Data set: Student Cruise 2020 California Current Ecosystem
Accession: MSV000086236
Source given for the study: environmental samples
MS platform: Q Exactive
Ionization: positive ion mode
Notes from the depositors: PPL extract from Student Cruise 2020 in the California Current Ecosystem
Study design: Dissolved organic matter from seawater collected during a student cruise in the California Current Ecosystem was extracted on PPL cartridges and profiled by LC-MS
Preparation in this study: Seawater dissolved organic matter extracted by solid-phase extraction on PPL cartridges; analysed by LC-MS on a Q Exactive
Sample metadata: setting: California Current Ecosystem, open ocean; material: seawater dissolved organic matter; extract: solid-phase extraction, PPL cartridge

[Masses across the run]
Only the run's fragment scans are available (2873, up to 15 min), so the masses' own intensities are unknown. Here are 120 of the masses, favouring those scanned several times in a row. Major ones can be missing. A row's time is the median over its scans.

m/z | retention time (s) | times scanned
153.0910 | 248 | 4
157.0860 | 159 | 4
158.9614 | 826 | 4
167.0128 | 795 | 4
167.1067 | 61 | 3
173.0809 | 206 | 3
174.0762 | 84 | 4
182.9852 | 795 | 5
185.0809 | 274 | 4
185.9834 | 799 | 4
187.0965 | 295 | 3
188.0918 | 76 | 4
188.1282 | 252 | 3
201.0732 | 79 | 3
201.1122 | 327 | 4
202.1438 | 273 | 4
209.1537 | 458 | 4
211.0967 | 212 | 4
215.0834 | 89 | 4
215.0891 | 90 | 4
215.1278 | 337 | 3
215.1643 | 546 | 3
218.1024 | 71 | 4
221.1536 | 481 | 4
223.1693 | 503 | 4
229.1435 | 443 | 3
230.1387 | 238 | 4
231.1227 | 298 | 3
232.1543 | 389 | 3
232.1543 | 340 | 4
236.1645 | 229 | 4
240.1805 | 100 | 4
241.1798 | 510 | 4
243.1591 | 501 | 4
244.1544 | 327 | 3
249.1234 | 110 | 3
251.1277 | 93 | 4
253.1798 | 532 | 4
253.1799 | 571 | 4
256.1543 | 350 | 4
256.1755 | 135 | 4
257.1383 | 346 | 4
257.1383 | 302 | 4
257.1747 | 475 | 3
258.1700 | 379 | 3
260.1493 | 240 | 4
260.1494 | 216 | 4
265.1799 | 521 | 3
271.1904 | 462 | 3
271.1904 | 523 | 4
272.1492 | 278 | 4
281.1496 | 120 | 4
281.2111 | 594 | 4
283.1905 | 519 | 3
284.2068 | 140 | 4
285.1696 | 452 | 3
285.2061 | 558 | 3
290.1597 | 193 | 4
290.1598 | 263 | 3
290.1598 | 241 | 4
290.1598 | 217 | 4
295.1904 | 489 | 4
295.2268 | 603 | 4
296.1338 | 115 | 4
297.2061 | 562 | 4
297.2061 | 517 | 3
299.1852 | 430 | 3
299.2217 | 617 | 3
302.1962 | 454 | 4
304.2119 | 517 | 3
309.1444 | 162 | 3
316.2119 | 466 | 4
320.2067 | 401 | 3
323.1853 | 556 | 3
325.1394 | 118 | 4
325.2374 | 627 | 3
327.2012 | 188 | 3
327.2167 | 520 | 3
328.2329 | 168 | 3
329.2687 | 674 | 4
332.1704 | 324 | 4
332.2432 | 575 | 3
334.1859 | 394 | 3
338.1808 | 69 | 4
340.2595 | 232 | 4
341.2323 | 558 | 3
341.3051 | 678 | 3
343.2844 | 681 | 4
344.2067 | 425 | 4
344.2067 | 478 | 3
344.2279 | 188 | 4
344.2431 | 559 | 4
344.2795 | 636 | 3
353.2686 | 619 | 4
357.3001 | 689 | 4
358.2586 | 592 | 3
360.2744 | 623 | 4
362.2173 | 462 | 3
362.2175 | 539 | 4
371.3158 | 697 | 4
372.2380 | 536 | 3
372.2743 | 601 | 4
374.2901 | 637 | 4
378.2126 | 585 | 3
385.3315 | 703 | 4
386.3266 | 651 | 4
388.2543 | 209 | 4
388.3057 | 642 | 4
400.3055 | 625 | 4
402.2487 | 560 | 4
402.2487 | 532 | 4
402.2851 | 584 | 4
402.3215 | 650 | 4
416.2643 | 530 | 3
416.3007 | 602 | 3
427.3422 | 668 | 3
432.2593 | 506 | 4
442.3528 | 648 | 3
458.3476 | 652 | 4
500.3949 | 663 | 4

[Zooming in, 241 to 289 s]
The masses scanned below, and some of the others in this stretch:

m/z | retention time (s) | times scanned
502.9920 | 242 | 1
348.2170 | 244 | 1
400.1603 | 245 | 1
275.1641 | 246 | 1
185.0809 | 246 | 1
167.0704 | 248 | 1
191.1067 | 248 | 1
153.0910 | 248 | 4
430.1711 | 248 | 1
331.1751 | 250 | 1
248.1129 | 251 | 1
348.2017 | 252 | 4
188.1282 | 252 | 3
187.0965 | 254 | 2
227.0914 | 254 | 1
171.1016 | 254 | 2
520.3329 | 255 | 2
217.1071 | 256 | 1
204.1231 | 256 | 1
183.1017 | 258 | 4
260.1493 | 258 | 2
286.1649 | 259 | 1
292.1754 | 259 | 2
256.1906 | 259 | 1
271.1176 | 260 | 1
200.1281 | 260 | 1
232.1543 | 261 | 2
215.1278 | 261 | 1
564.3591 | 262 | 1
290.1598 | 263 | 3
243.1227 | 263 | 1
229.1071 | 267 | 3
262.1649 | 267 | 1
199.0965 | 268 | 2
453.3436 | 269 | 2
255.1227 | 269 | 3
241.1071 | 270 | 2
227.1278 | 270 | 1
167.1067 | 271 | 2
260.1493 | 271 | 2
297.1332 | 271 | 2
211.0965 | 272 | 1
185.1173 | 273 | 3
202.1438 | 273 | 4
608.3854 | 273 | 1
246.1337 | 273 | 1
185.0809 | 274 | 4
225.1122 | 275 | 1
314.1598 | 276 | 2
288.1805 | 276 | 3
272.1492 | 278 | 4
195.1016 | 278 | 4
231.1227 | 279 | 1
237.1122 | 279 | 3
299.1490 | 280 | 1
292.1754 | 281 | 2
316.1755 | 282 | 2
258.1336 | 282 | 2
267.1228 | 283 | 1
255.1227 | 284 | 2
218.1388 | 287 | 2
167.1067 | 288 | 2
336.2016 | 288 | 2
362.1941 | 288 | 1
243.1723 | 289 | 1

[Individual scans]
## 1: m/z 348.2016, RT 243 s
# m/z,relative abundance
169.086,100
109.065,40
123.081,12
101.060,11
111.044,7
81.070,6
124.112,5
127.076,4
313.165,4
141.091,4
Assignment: Composition C16H30NO7+; not identified further. Confidence 0.97.
Annotated peaks: m/z 81.070 C6H9+; m/z 101.060 C5H9O2+; m/z 109.065 C7H9O+; m/z 111.044 C6H7O2+; m/z 127.076 C7H11O2+; m/z 169.086 C9H13O3+; m/z 313.165 C16H25O6+ (loss of H2O + NH3)

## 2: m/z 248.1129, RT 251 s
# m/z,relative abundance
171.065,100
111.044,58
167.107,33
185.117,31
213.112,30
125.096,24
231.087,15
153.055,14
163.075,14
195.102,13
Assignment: Ion C10H18NO6+, likely [M+NH4]+ of C10H14O6; structure open. Confidence 0.96.
Annotated peaks: m/z 111.044 C6H7O2+; m/z 153.055 C8H9O3+; m/z 171.065 C8H11O4+ (loss of C2H7NO2); m/z 231.087 C10H15O6+ (loss of NH3)

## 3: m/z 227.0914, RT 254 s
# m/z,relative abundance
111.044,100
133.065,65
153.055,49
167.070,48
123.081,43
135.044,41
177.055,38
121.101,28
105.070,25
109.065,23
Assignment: Composition C11H15O5+; not identified further. Confidence 1.00.
Annotated peaks: m/z 105.070 C8H9+; m/z 109.065 C7H9O+; m/z 111.044 C6H7O2+; m/z 133.065 C9H9O+ (loss of C2H6O4); m/z 135.044 C8H7O2+ (loss of C3H8O3); m/z 153.055 C8H9O3+ (loss of C3H6O2); m/z 167.070 C9H11O3+ (loss of C2H4O2); m/z 177.055 C10H9O3+

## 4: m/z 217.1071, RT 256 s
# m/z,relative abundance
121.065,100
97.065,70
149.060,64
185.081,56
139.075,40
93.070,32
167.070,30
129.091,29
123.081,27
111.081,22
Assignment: Composition C10H17O5+; not identified further. Confidence 0.99.
Annotated peaks: m/z 93.070 C7H9+; m/z 97.065 C6H9O+; m/z 111.081 C7H11O+; m/z 121.065 C8H9O+; m/z 129.091 C7H13O2+ (loss of C3H4O3); m/z 139.075 C8H11O2+ (loss of C2H6O3); m/z 149.060 C9H9O2+; m/z 167.070 C9H11O3+; m/z 185.081 C9H13O4+ (loss of CH4O)

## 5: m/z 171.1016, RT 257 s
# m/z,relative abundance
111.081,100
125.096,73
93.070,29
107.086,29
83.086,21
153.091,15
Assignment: Composition C9H15O3+; not identified further. Confidence 1.00. Class: Lactones.
Annotated peaks: m/z 83.086 C6H11+ (loss of C3H4O3); m/z 93.070 C7H9+ (loss of C2H6O3); m/z 107.086 C8H11+ (loss of CH2O2 + H2O); m/z 111.081 C7H11O+ (loss of C2H4O2); m/z 153.091 C9H13O2+ (loss of H2O)

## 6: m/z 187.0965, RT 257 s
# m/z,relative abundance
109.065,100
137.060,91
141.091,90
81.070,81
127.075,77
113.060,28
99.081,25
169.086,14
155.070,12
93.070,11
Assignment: Ion C9H15O4+, likely [M+H]+ of C9H14O4; structure open. Confidence 0.91.
Annotated peaks: m/z 81.070 C6H9+; m/z 93.070 C7H9+ (loss of C2H6O4); m/z 99.081 C6H11O+ (loss of C3H4O3); m/z 109.065 C7H9O+ (loss of C2H6O3); m/z 113.060 C6H9O2+ (loss of C3H6O2); m/z 127.075 C7H11O2+ (loss of C2H4O2); m/z 137.060 C8H9O2+; m/z 141.091 C8H13O2+ (loss of CH2O2); m/z 155.070 C8H11O3+ (loss of CH4O); m/z 169.086 C9H13O3+ (loss of H2O)

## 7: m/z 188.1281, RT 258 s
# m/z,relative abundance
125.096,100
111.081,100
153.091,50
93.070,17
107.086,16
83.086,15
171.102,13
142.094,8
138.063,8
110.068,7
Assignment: Composition C9H18NO3+; not identified further. Confidence 1.00. Class: Lactones.
Annotated peaks: m/z 83.086 C6H11+; m/z 93.070 C7H9+; m/z 107.086 C8H11+; m/z 111.081 C7H11O+ (loss of C2H7NO2); m/z 153.091 C9H13O2+ (loss of H2O + NH3); m/z 171.102 C9H15O3+ (loss of NH3)

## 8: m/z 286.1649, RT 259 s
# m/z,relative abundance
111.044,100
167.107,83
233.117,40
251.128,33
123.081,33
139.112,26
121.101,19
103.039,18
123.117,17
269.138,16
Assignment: Ion C14H24NO5+, likely [M+NH4]+ of C14H20O5; structure open. Confidence 0.98.
Annotated peaks: m/z 103.039 C4H7O3+; m/z 111.044 C6H7O2+; m/z 139.112 C9H15O+; m/z 167.107 C10H15O2+; m/z 233.117 C14H17O3+ (loss of 2 H2O + NH3); m/z 251.128 C14H19O4+ (loss of H2O + NH3)

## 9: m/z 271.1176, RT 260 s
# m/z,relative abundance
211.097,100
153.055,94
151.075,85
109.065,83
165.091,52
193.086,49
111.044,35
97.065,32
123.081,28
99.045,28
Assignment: Ion C13H19O6+, likely [M+H]+ of C13H18O6; structure open. Confidence 0.83.
Annotated peaks: m/z 97.065 C6H9O+; m/z 99.045 C5H7O2+; m/z 109.065 C7H9O+; m/z 111.044 C6H7O2+; m/z 151.075 C9H11O2+; m/z 153.055 C8H9O3+; m/z 165.091 C10H13O2+; m/z 193.086 C11H13O3+ (loss of C2H6O3); m/z 211.097 C11H15O4+ (loss of C2H4O2)
Structure candidates for C13H18O6 [M+H]+, most likely first: 12% COC1=CC(=O)OC12OC(C)(O)C(C)C2CC(C)=O (in silico); 7% C=C1C(=O)C(C)(C(=O)OC)C(CCC(=O)O)OC1C; 81% other

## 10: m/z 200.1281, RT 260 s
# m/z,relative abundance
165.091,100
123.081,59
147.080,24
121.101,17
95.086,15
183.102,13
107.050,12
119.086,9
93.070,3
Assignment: Composition C10H18NO3+; not identified further. Confidence 1.00.
Annotated peaks: m/z 95.086 C7H11+; m/z 107.050 C7H7O+; m/z 119.086 C9H11+; m/z 147.080 C10H11O+ (loss of 2 H2O + NH3); m/z 165.091 C10H13O2+ (loss of H2O + NH3); m/z 183.102 C10H15O3+ (loss of NH3)

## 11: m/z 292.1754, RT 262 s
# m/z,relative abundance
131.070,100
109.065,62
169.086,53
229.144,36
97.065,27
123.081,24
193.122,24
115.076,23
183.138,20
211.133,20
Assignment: Composition C13H26NO6+; not identified further. Confidence 0.97.
Annotated peaks: m/z 97.065 C6H9O+; m/z 109.065 C7H9O+; m/z 115.076 C6H11O2+; m/z 131.070 C6H11O3+; m/z 183.138 C11H19O2+; m/z 193.122 C12H17O2+; m/z 211.133 C12H19O3+; m/z 229.144 C12H21O4+ (loss of CH5NO2)

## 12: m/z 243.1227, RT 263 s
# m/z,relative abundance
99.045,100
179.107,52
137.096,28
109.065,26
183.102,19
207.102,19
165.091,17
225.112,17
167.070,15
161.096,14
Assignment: Composition C12H19O5+; not identified further. Confidence 1.00.
Annotated peaks: m/z 99.045 C5H7O2+; m/z 109.065 C7H9O+; m/z 161.096 C11H13O+; m/z 165.091 C10H13O2+ (loss of C2H6O3); m/z 167.070 C9H11O3+ (loss of C3H8O2); m/z 179.107 C11H15O2+ (loss of CH2O2 + H2O); m/z 183.102 C10H15O3+ (loss of C2H4O2); m/z 207.102 C12H15O3+ (loss of 2 H2O); m/z 225.112 C12H17O4+ (loss of H2O)

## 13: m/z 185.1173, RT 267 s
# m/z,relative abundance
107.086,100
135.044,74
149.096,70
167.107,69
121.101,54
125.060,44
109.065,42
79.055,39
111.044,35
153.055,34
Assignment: Ion C10H17O3+, likely [M+H]+ of C10H16O3; structure open. Confidence 0.92.
Annotated peaks: m/z 79.055 C6H7+; m/z 107.086 C8H11+ (loss of C2H6O3); m/z 109.065 C7H9O+ (loss of C3H8O2); m/z 111.044 C6H7O2+ (loss of C4H10O); m/z 125.060 C7H9O2+ (loss of C3H8O); m/z 149.096 C10H13O+ (loss of 2 H2O); m/z 167.107 C10H15O2+ (loss of H2O)

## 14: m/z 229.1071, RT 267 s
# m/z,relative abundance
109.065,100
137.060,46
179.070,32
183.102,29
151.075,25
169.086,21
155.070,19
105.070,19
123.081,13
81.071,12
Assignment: Ion C11H17O5+, likely [M+H]+ of C11H16O5; structure open. Confidence 0.91.
Annotated peaks: m/z 81.071 C6H9+; m/z 105.070 C8H9+; m/z 109.065 C7H9O+; m/z 137.060 C8H9O2+ (loss of C3H8O3); m/z 151.075 C9H11O2+ (loss of C2H6O3); m/z 155.070 C8H11O3+ (loss of C3H6O2); m/z 169.086 C9H13O3+ (loss of C2H4O2); m/z 179.070 C10H11O3+; m/z 183.102 C10H15O3+ (loss of CH2O2)

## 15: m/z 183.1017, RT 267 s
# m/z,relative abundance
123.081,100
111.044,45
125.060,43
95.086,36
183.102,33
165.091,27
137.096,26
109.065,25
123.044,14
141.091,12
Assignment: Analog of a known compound (COc1ccc(OC)c(CCN)c1); mass difference +0.9840, +O -HN. Likely C10H14O3, observed as [M+H]+. The scaffold is a hypothesis.
Annotated peaks: m/z 95.086 C7H11+ (loss of C3H4O3); m/z 109.065 C7H9O+ (loss of C3H6O2); m/z 111.044 C6H7O2+ (loss of C4H8O); m/z 123.044 C7H7O2+ (loss of C3H8O); m/z 125.060 C7H9O2+ (loss of C3H6O); m/z 141.091 C8H13O2+ (loss of C2H2O); m/z 165.091 C10H13O2+ (loss of H2O); m/z 183.102 precursor

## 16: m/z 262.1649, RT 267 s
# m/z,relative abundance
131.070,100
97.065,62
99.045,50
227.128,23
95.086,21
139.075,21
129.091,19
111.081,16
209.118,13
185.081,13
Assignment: Ion C12H24NO5+, likely [M+NH4]+ of C12H20O5; structure open. Confidence 0.96.
Annotated peaks: m/z 95.086 C7H11+; m/z 97.065 C6H9O+; m/z 99.045 C5H7O2+; m/z 111.081 C7H11O+; m/z 129.091 C7H13O2+; m/z 131.070 C6H11O3+; m/z 139.075 C8H11O2+; m/z 185.081 C9H13O4+; m/z 209.118 C12H17O3+ (loss of 2 H2O + NH3); m/z 227.128 C12H19O4+ (loss of H2O + NH3)

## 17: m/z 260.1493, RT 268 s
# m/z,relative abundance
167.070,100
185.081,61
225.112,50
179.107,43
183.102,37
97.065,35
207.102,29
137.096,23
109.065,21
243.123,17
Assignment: Composition C12H22NO5+; not identified further. Confidence 1.00.
Annotated peaks: m/z 97.065 C6H9O+; m/z 109.065 C7H9O+; m/z 167.070 C9H11O3+; m/z 179.107 C11H15O2+; m/z 183.102 C10H15O3+ (loss of C2H7NO2); m/z 185.081 C9H13O4+ (loss of C3H9NO); m/z 207.102 C12H15O3+ (loss of 2 H2O + NH3); m/z 225.112 C12H17O4+ (loss of H2O + NH3); m/z 243.123 C12H19O5+ (loss of NH3)

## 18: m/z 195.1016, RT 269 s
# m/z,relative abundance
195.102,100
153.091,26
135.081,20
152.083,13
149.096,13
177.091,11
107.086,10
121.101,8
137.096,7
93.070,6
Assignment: Composition C11H15O3+; not identified further. Confidence 1.00.
Annotated peaks: m/z 93.070 C7H9+; m/z 107.086 C8H11+ (loss of C3H4O3); m/z 149.096 C10H13O+ (loss of CH2O2); m/z 152.083 C9H12O2+•; m/z 153.091 C9H13O2+ (loss of C2H2O); m/z 177.091 C11H13O2+ (loss of H2O); m/z 195.102 precursor

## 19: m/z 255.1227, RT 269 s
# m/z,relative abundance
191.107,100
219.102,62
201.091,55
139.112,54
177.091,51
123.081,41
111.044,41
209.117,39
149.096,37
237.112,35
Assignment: Ion C13H19O5+, likely [M+H]+ of C13H18O5; structure open. Confidence 0.92.
Annotated peaks: m/z 111.044 C6H7O2+; m/z 139.112 C9H15O+; m/z 149.096 C10H13O+; m/z 177.091 C11H13O2+ (loss of C2H6O3); m/z 191.107 C12H15O2+ (loss of CH2O2 + H2O); m/z 201.091 C13H13O2+ (loss of 3 H2O); m/z 209.117 C12H17O3+ (loss of CH2O2); m/z 219.102 C13H15O3+ (loss of 2 H2O); m/z 237.112 C13H17O4+ (loss of H2O)

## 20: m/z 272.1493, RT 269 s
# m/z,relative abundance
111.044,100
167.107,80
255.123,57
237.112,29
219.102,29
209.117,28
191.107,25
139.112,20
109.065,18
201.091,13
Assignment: Ion C13H22NO5+, likely [M+NH4]+ of C13H18O5; structure open. Confidence 0.98.
Annotated peaks: m/z 109.065 C7H9O+; m/z 111.044 C6H7O2+; m/z 139.112 C9H15O+; m/z 167.107 C10H15O2+; m/z 191.107 C12H15O2+; m/z 201.091 C13H13O2+; m/z 209.117 C12H17O3+ (loss of CH5NO2); m/z 219.102 C13H15O3+ (loss of 2 H2O + NH3); m/z 237.112 C13H17O4+ (loss of H2O + NH3); m/z 255.123 C13H19O5+ (loss of NH3)

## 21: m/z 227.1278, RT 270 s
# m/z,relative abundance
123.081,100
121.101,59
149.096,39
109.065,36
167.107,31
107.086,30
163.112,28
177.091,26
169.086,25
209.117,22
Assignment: Composition C12H19O4+; not identified further. Confidence 1.00.
Annotated peaks: m/z 107.086 C8H11+; m/z 109.065 C7H9O+; m/z 149.096 C10H13O+ (loss of C2H6O3); m/z 163.112 C11H15O+ (loss of CH2O2 + H2O); m/z 167.107 C10H15O2+ (loss of C2H4O2); m/z 169.086 C9H13O3+ (loss of C3H6O); m/z 177.091 C11H13O2+; m/z 209.117 C12H17O3+ (loss of H2O)

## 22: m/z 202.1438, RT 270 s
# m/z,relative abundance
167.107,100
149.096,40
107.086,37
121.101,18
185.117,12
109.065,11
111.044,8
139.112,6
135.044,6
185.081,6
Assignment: Appears at about the same time as scan 13, and together they fit one molecule, C10H16O3, as [M+H]+ there and [M+NH4]+ here. The ion is then C10H20NO3+.
Annotated peaks: m/z 107.086 C8H11+; m/z 109.065 C7H9O+; m/z 111.044 C6H7O2+; m/z 139.112 C9H15O+ (loss of CH5NO2); m/z 149.096 C10H13O+ (loss of 2 H2O + NH3); m/z 167.107 C10H15O2+ (loss of H2O + NH3); m/z 185.117 C10H17O3+ (loss of NH3)
Structure candidates for C10H16O3 [M+NH4]+, most likely first: 17% CC(=O)CCCCC1CCC(=O)O1 (in silico); 3% CC(=O)CCC1CC(=O)OC1(C)C; 3% 6,6-dimethyl-5-(2-oxopropyl)oxan-2-one, CC(=O)CC1CCC(=O)OC1(C)C; 77% other

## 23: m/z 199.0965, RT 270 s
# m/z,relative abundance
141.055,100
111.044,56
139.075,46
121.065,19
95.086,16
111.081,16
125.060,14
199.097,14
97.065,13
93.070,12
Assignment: Composition C10H15O4+; not identified further. Confidence 1.00.
Annotated peaks: m/z 93.070 C7H9+; m/z 95.086 C7H11+; m/z 97.065 C6H9O+; m/z 111.044 C6H7O2+ (loss of C4H8O2); m/z 111.081 C7H11O+ (loss of C3H4O3); m/z 121.065 C8H9O+ (loss of C2H6O3); m/z 125.060 C7H9O2+ (loss of C3H6O2); m/z 139.075 C8H11O2+ (loss of C2H4O2); m/z 141.055 C7H9O3+ (loss of C3H6O); m/z 199.097 precursor

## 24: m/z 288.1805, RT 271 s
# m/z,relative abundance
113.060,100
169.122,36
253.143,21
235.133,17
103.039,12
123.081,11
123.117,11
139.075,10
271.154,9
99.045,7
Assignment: Ion C14H26NO5+, likely [M+NH4]+ of C14H22O5; structure open. Confidence 0.97.
Annotated peaks: m/z 99.045 C5H7O2+; m/z 103.039 C4H7O3+; m/z 113.060 C6H9O2+; m/z 139.075 C8H11O2+; m/z 169.122 C10H17O2+; m/z 235.133 C14H19O3+ (loss of 2 H2O + NH3); m/z 253.143 C14H21O4+ (loss of H2O + NH3)

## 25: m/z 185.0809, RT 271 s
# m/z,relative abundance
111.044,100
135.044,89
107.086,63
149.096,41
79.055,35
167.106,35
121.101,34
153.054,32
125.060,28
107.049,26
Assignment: Composition C9H13O4+; not identified further. Confidence 1.00.
Annotated peaks: m/z 79.055 C6H7+; m/z 107.049 C7H7O+ (loss of C2H6O3); m/z 107.086 C8H11+ (loss of CH2O4); m/z 111.044 C6H7O2+ (loss of C3H6O2); m/z 125.060 C7H9O2+ (loss of C2H4O2); m/z 135.044 C8H7O2+; m/z 153.054 C8H9O3+ (loss of CH4O)

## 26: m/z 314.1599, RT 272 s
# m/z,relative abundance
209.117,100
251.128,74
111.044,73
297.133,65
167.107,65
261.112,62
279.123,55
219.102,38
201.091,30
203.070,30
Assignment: Composition C15H24NO6+; not identified further. Confidence 1.00.
Annotated peaks: m/z 111.044 C6H7O2+; m/z 167.107 C10H15O2+; m/z 201.091 C13H13O2+; m/z 203.070 C12H11O3+; m/z 209.117 C12H17O3+; m/z 219.102 C13H15O3+; m/z 251.128 C14H19O4+ (loss of CH5NO2); m/z 261.112 C15H17O4+ (loss of 2 H2O + NH3); m/z 279.123 C15H19O5+ (loss of H2O + NH3)

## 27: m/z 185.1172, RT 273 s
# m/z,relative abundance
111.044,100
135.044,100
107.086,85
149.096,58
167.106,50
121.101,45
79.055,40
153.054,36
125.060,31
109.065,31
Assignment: Ion C10H17O3+, likely [M+H]+ of C10H16O3; structure open. Confidence 0.92.
Annotated peaks: m/z 79.055 C6H7+; m/z 107.086 C8H11+ (loss of C2H6O3); m/z 109.065 C7H9O+ (loss of C3H8O2); m/z 111.044 C6H7O2+ (loss of C4H10O); m/z 125.060 C7H9O2+ (loss of C3H8O); m/z 149.096 C10H13O+ (loss of 2 H2O); m/z 167.106 C10H15O2+ (loss of H2O)

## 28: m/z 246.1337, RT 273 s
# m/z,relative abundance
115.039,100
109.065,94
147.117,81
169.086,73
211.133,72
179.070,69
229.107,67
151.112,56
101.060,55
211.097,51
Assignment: Ion C11H20NO5+, likely [M+NH4]+ of C11H16O5; structure open. Confidence 0.97.
Annotated peaks: m/z 101.060 C5H9O2+; m/z 109.065 C7H9O+; m/z 115.039 C5H7O3+; m/z 151.112 C10H15O+ (loss of CH5NO4); m/z 169.086 C9H13O3+ (loss of C2H7NO2); m/z 179.070 C10H11O3+; m/z 211.097 C11H15O4+ (loss of H2O + NH3); m/z 229.107 C11H17O5+ (loss of NH3)

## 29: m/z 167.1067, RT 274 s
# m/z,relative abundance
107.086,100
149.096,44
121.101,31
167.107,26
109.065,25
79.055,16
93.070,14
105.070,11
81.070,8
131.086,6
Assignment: Elutes with scan 13, and the two masses fit one molecule, C10H16O3, as [M+H]+ there and [M+H-H2O]+ here. So this ion is probably C10H15O2+.
Annotated peaks: m/z 79.055 C6H7+ (loss of C4H8O2); m/z 81.070 C6H9+ (loss of C4H6O2); m/z 93.070 C7H9+ (loss of C3H6O2); m/z 105.070 C8H9+ (loss of C2H6O2); m/z 107.086 C8H11+ (loss of C2H4O2); m/z 109.065 C7H9O+ (loss of C3H6O); m/z 131.086 C10H11+ (loss of 2 H2O); m/z 149.096 C10H13O+ (loss of H2O); m/z 167.107 precursor

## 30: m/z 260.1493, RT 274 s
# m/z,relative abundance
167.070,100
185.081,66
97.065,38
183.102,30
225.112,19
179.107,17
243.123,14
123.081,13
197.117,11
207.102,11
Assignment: Composition C12H22NO5+; not identified further. Confidence 1.00.
Annotated peaks: m/z 97.065 C6H9O+; m/z 167.070 C9H11O3+; m/z 179.107 C11H15O2+; m/z 183.102 C10H15O3+ (loss of C2H7NO2); m/z 185.081 C9H13O4+ (loss of C3H9NO); m/z 197.117 C11H17O3+ (loss of CH5NO2); m/z 207.102 C12H15O3+ (loss of 2 H2O + NH3); m/z 225.112 C12H17O4+ (loss of H2O + NH3); m/z 243.123 C12H19O5+ (loss of NH3)

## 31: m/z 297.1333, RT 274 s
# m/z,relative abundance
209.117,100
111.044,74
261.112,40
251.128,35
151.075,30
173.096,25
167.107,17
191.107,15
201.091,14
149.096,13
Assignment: Composition C15H21O6+; not identified further. Confidence 1.00.
Annotated peaks: m/z 111.044 C6H7O2+; m/z 149.096 C10H13O+; m/z 151.075 C9H11O2+; m/z 167.107 C10H15O2+; m/z 173.096 C12H13O+; m/z 191.107 C12H15O2+; m/z 201.091 C13H13O2+; m/z 209.117 C12H17O3+ (loss of C3H4O3); m/z 251.128 C14H19O4+ (loss of CH2O2); m/z 261.112 C15H17O4+ (loss of 2 H2O)

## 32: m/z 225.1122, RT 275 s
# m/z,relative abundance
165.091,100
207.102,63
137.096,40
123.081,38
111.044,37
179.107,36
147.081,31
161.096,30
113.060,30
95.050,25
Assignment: Composition C12H17O4+; not identified further. Confidence 1.00.
Annotated peaks: m/z 95.050 C6H7O+; m/z 111.044 C6H7O2+; m/z 113.060 C6H9O2+; m/z 147.081 C10H11O+ (loss of C2H6O3); m/z 161.096 C11H13O+ (loss of CH2O2 + H2O); m/z 165.091 C10H13O2+ (loss of C2H4O2); m/z 179.107 C11H15O2+ (loss of CH2O2); m/z 207.102 C12H15O3+ (loss of H2O)

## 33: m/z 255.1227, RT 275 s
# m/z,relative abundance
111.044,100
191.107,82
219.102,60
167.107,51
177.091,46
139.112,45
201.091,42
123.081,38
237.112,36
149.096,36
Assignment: Composition C13H19O5+; not identified further. Confidence 0.99.
Annotated peaks: m/z 111.044 C6H7O2+; m/z 139.112 C9H15O+; m/z 149.096 C10H13O+; m/z 167.107 C10H15O2+ (loss of C3H4O3); m/z 177.091 C11H13O2+ (loss of C2H6O3); m/z 191.107 C12H15O2+ (loss of CH2O2 + H2O); m/z 201.091 C13H13O2+ (loss of 3 H2O); m/z 219.102 C13H15O3+ (loss of 2 H2O); m/z 237.112 C13H17O4+ (loss of H2O)

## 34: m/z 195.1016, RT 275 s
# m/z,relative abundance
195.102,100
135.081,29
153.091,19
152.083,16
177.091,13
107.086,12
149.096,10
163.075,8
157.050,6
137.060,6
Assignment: Composition C11H15O3+; not identified further. Confidence 1.00.
Annotated peaks: m/z 107.086 C8H11+ (loss of C3H4O3); m/z 137.060 C8H9O2+ (loss of C3H6O); m/z 149.096 C10H13O+ (loss of CH2O2); m/z 152.083 C9H12O2+•; m/z 153.091 C9H13O2+ (loss of C2H2O); m/z 163.075 C10H11O2+ (loss of CH4O); m/z 177.091 C11H13O2+ (loss of H2O); m/z 195.102 precursor

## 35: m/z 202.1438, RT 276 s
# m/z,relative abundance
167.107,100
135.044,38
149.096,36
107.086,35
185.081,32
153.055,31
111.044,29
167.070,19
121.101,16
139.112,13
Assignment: Comes out with scan 13, and together they fit one molecule, C10H16O3, as [M+H]+ there and [M+NH4]+ here. So this ion is probably C10H20NO3+.
Annotated peaks: m/z 107.086 C8H11+; m/z 111.044 C6H7O2+; m/z 139.112 C9H15O+ (loss of CH5NO2); m/z 149.096 C10H13O+ (loss of 2 H2O + NH3); m/z 167.107 C10H15O2+ (loss of H2O + NH3)
Structure candidates for C10H16O3 [M+NH4]+, most likely first: 17% CC(=O)CCCCC1CCC(=O)O1 (in silico); 3% CC(=O)CCC1CC(=O)OC1(C)C; 3% 6,6-dimethyl-5-(2-oxopropyl)oxan-2-one, CC(=O)CC1CCC(=O)OC1(C)C; 77% other

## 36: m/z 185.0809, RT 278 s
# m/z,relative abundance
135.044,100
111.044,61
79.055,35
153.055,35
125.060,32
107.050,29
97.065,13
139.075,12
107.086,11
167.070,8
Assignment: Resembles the [M+H]+ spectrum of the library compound (COCC(=O)c1c(O)cc(O)cc1O, m/z 199.0601); the precursor differs by +H2 -O. Ion C9H13O4+, neutral C9H12O4. Treat the relationship as a lead only.
Annotated peaks: m/z 79.055 C6H7+; m/z 97.065 C6H9O+ (loss of C3H4O3); m/z 107.050 C7H7O+ (loss of C2H6O3); m/z 111.044 C6H7O2+ (loss of C3H6O2); m/z 125.060 C7H9O2+ (loss of C2H4O2); m/z 135.044 C8H7O2+; m/z 139.075 C8H11O2+ (loss of CH2O2); m/z 153.055 C8H9O3+ (loss of CH4O); m/z 167.070 C9H11O3+ (loss of H2O)

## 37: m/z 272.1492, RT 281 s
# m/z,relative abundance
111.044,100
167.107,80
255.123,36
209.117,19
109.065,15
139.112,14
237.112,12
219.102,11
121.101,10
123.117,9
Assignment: Ion C13H22NO5+, likely [M+NH4]+ of C13H18O5; structure open. Confidence 0.98.
Annotated peaks: m/z 109.065 C7H9O+; m/z 111.044 C6H7O2+; m/z 139.112 C9H15O+; m/z 167.107 C10H15O2+; m/z 209.117 C12H17O3+ (loss of CH5NO2); m/z 219.102 C13H15O3+ (loss of 2 H2O + NH3); m/z 237.112 C13H17O4+ (loss of H2O + NH3); m/z 255.123 C13H19O5+ (loss of NH3)

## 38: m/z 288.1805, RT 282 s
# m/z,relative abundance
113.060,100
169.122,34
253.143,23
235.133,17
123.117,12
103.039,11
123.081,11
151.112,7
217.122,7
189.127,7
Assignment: Ion C14H26NO5+, likely [M+NH4]+ of C14H22O5; structure open. Confidence 0.98.
Annotated peaks: m/z 103.039 C4H7O3+; m/z 113.060 C6H9O2+; m/z 151.112 C10H15O+; m/z 169.122 C10H17O2+; m/z 189.127 C13H17O+; m/z 217.122 C14H17O2+; m/z 235.133 C14H19O3+ (loss of 2 H2O + NH3); m/z 253.143 C14H21O4+ (loss of H2O + NH3)

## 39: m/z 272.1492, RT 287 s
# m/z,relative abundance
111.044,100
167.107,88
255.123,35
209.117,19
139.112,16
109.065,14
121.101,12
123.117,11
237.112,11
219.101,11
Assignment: Ion C13H22NO5+, likely [M+NH4]+ of C13H18O5; structure open. Confidence 0.98.
Annotated peaks: m/z 109.065 C7H9O+; m/z 111.044 C6H7O2+; m/z 139.112 C9H15O+; m/z 167.107 C10H15O2+; m/z 209.117 C12H17O3+ (loss of CH5NO2); m/z 219.101 C13H15O3+ (loss of 2 H2O + NH3); m/z 237.112 C13H17O4+ (loss of H2O + NH3); m/z 255.123 C13H19O5+ (loss of NH3)

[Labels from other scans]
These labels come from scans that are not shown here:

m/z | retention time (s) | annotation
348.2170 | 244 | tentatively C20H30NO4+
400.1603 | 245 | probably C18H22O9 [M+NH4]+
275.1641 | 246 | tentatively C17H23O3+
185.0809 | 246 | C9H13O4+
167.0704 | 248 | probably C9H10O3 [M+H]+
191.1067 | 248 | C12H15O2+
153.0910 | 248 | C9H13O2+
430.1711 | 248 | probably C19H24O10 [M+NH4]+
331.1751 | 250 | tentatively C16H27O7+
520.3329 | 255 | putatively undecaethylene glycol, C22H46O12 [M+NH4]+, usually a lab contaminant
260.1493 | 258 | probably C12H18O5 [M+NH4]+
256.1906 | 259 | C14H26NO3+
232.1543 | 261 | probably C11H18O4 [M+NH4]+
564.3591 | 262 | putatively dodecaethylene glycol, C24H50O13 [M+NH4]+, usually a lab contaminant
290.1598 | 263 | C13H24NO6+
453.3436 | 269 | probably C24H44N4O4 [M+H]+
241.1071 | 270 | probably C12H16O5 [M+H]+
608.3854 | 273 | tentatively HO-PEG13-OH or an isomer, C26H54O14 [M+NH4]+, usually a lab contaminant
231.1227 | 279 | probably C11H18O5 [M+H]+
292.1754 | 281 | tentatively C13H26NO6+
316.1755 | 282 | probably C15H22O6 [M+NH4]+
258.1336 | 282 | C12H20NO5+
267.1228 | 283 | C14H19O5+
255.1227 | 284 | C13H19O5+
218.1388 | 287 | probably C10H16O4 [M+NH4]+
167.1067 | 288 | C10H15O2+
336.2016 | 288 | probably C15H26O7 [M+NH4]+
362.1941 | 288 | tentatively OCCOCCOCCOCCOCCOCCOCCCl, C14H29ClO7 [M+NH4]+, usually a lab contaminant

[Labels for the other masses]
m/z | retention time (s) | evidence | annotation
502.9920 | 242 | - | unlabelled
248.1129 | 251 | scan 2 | probably C10H14O6 [M+NH4]+
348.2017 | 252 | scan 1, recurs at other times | C16H30NO7+ (perhaps background, or a peak's tail)
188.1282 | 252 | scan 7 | C9H18NO3+
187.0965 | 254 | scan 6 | probably C9H14O4 [M+H]+
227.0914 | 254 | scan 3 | C11H15O5+
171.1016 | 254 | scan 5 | C9H15O3+
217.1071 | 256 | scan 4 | C10H17O5+
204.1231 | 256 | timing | probably [M+NH4]+ of the molecule that gives 187.0965 (C9H14O4)
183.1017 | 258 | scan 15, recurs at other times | probably C10H14O3 [M+H]+ (perhaps background, or a peak's tail)
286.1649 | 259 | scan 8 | probably C14H20O5 [M+NH4]+
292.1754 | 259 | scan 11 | C13H26NO6+
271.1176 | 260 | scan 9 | probably C13H18O6 [M+H]+
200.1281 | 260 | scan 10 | C10H18NO3+
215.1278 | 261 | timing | probably [M+H]+ of the molecule that gives 232.1543 (C11H18O4)
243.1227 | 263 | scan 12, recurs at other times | C12H19O5+ (perhaps background, or a peak's tail)
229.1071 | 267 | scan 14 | probably C11H16O5 [M+H]+
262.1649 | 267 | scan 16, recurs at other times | probably C12H20O5 [M+NH4]+ (perhaps background, or a peak's tail)
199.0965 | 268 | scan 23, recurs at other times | C10H15O4+ (perhaps background, or a peak's tail)
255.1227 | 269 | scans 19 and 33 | probably C13H18O5 [M+H]+
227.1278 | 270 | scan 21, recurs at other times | C12H19O4+ (perhaps background, or a peak's tail)
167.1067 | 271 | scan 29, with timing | probably [M+H-H2O]+ of the molecule that gives 185.1173 (C10H16O3)
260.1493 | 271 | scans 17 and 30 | C12H22NO5+
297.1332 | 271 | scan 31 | C15H21O6+
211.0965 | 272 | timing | probably [M+H-H2O]+ of the molecule that gives 246.1337 (C11H16O5)
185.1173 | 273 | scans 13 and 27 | probably C10H16O3 [M+H]+
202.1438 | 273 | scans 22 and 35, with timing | probably [M+NH4]+ of the molecule that gives 185.1173 (C10H16O3)
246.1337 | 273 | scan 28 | probably C11H16O5 [M+NH4]+
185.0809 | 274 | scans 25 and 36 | probably C9H12O4 [M+H]+
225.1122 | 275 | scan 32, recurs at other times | C12H17O4+ (perhaps background, or a peak's tail)
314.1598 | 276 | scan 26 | C15H24NO6+
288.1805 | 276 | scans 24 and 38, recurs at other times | probably C14H22O5 [M+NH4]+ (perhaps background, or a peak's tail)
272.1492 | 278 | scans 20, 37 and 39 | probably C13H18O5 [M+NH4]+
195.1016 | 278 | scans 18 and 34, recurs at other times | C11H15O3+ (perhaps background, or a peak's tail)
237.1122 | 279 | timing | probably [M+H-H2O]+ of the molecule that gives 272.1492 (C13H18O5)
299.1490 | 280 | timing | probably [M+H]+ of the molecule that gives 316.1755 (C15H22O6)
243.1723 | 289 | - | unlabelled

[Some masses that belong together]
- At 254 s, 2 masses probably come from one molecule, C9H14O4: 187.0965 [M+H]+ and 204.1231 [M+NH4]+.
- At 261 s, 2 masses probably come from one molecule, C11H18O4: 232.1543 [M+NH4]+ and 215.1278 [M+H]+.
- At 273 s, 3 masses probably come from one molecule, C10H16O3: 185.1173 [M+H]+, 202.1438 [M+NH4]+ and 167.1067 [M+H-H2O]+.
- At 273 s, 2 masses probably come from one molecule, C11H16O5: 246.1337 [M+NH4]+ and 211.0965 [M+H-H2O]+.
- At 278 s, 2 masses probably come from one molecule, C13H18O5: 272.1492 [M+NH4]+ and 237.1122 [M+H-H2O]+.
- At 282 s, 2 masses probably come from one molecule, C15H22O6: 316.1755 [M+NH4]+ and 299.1490 [M+H]+.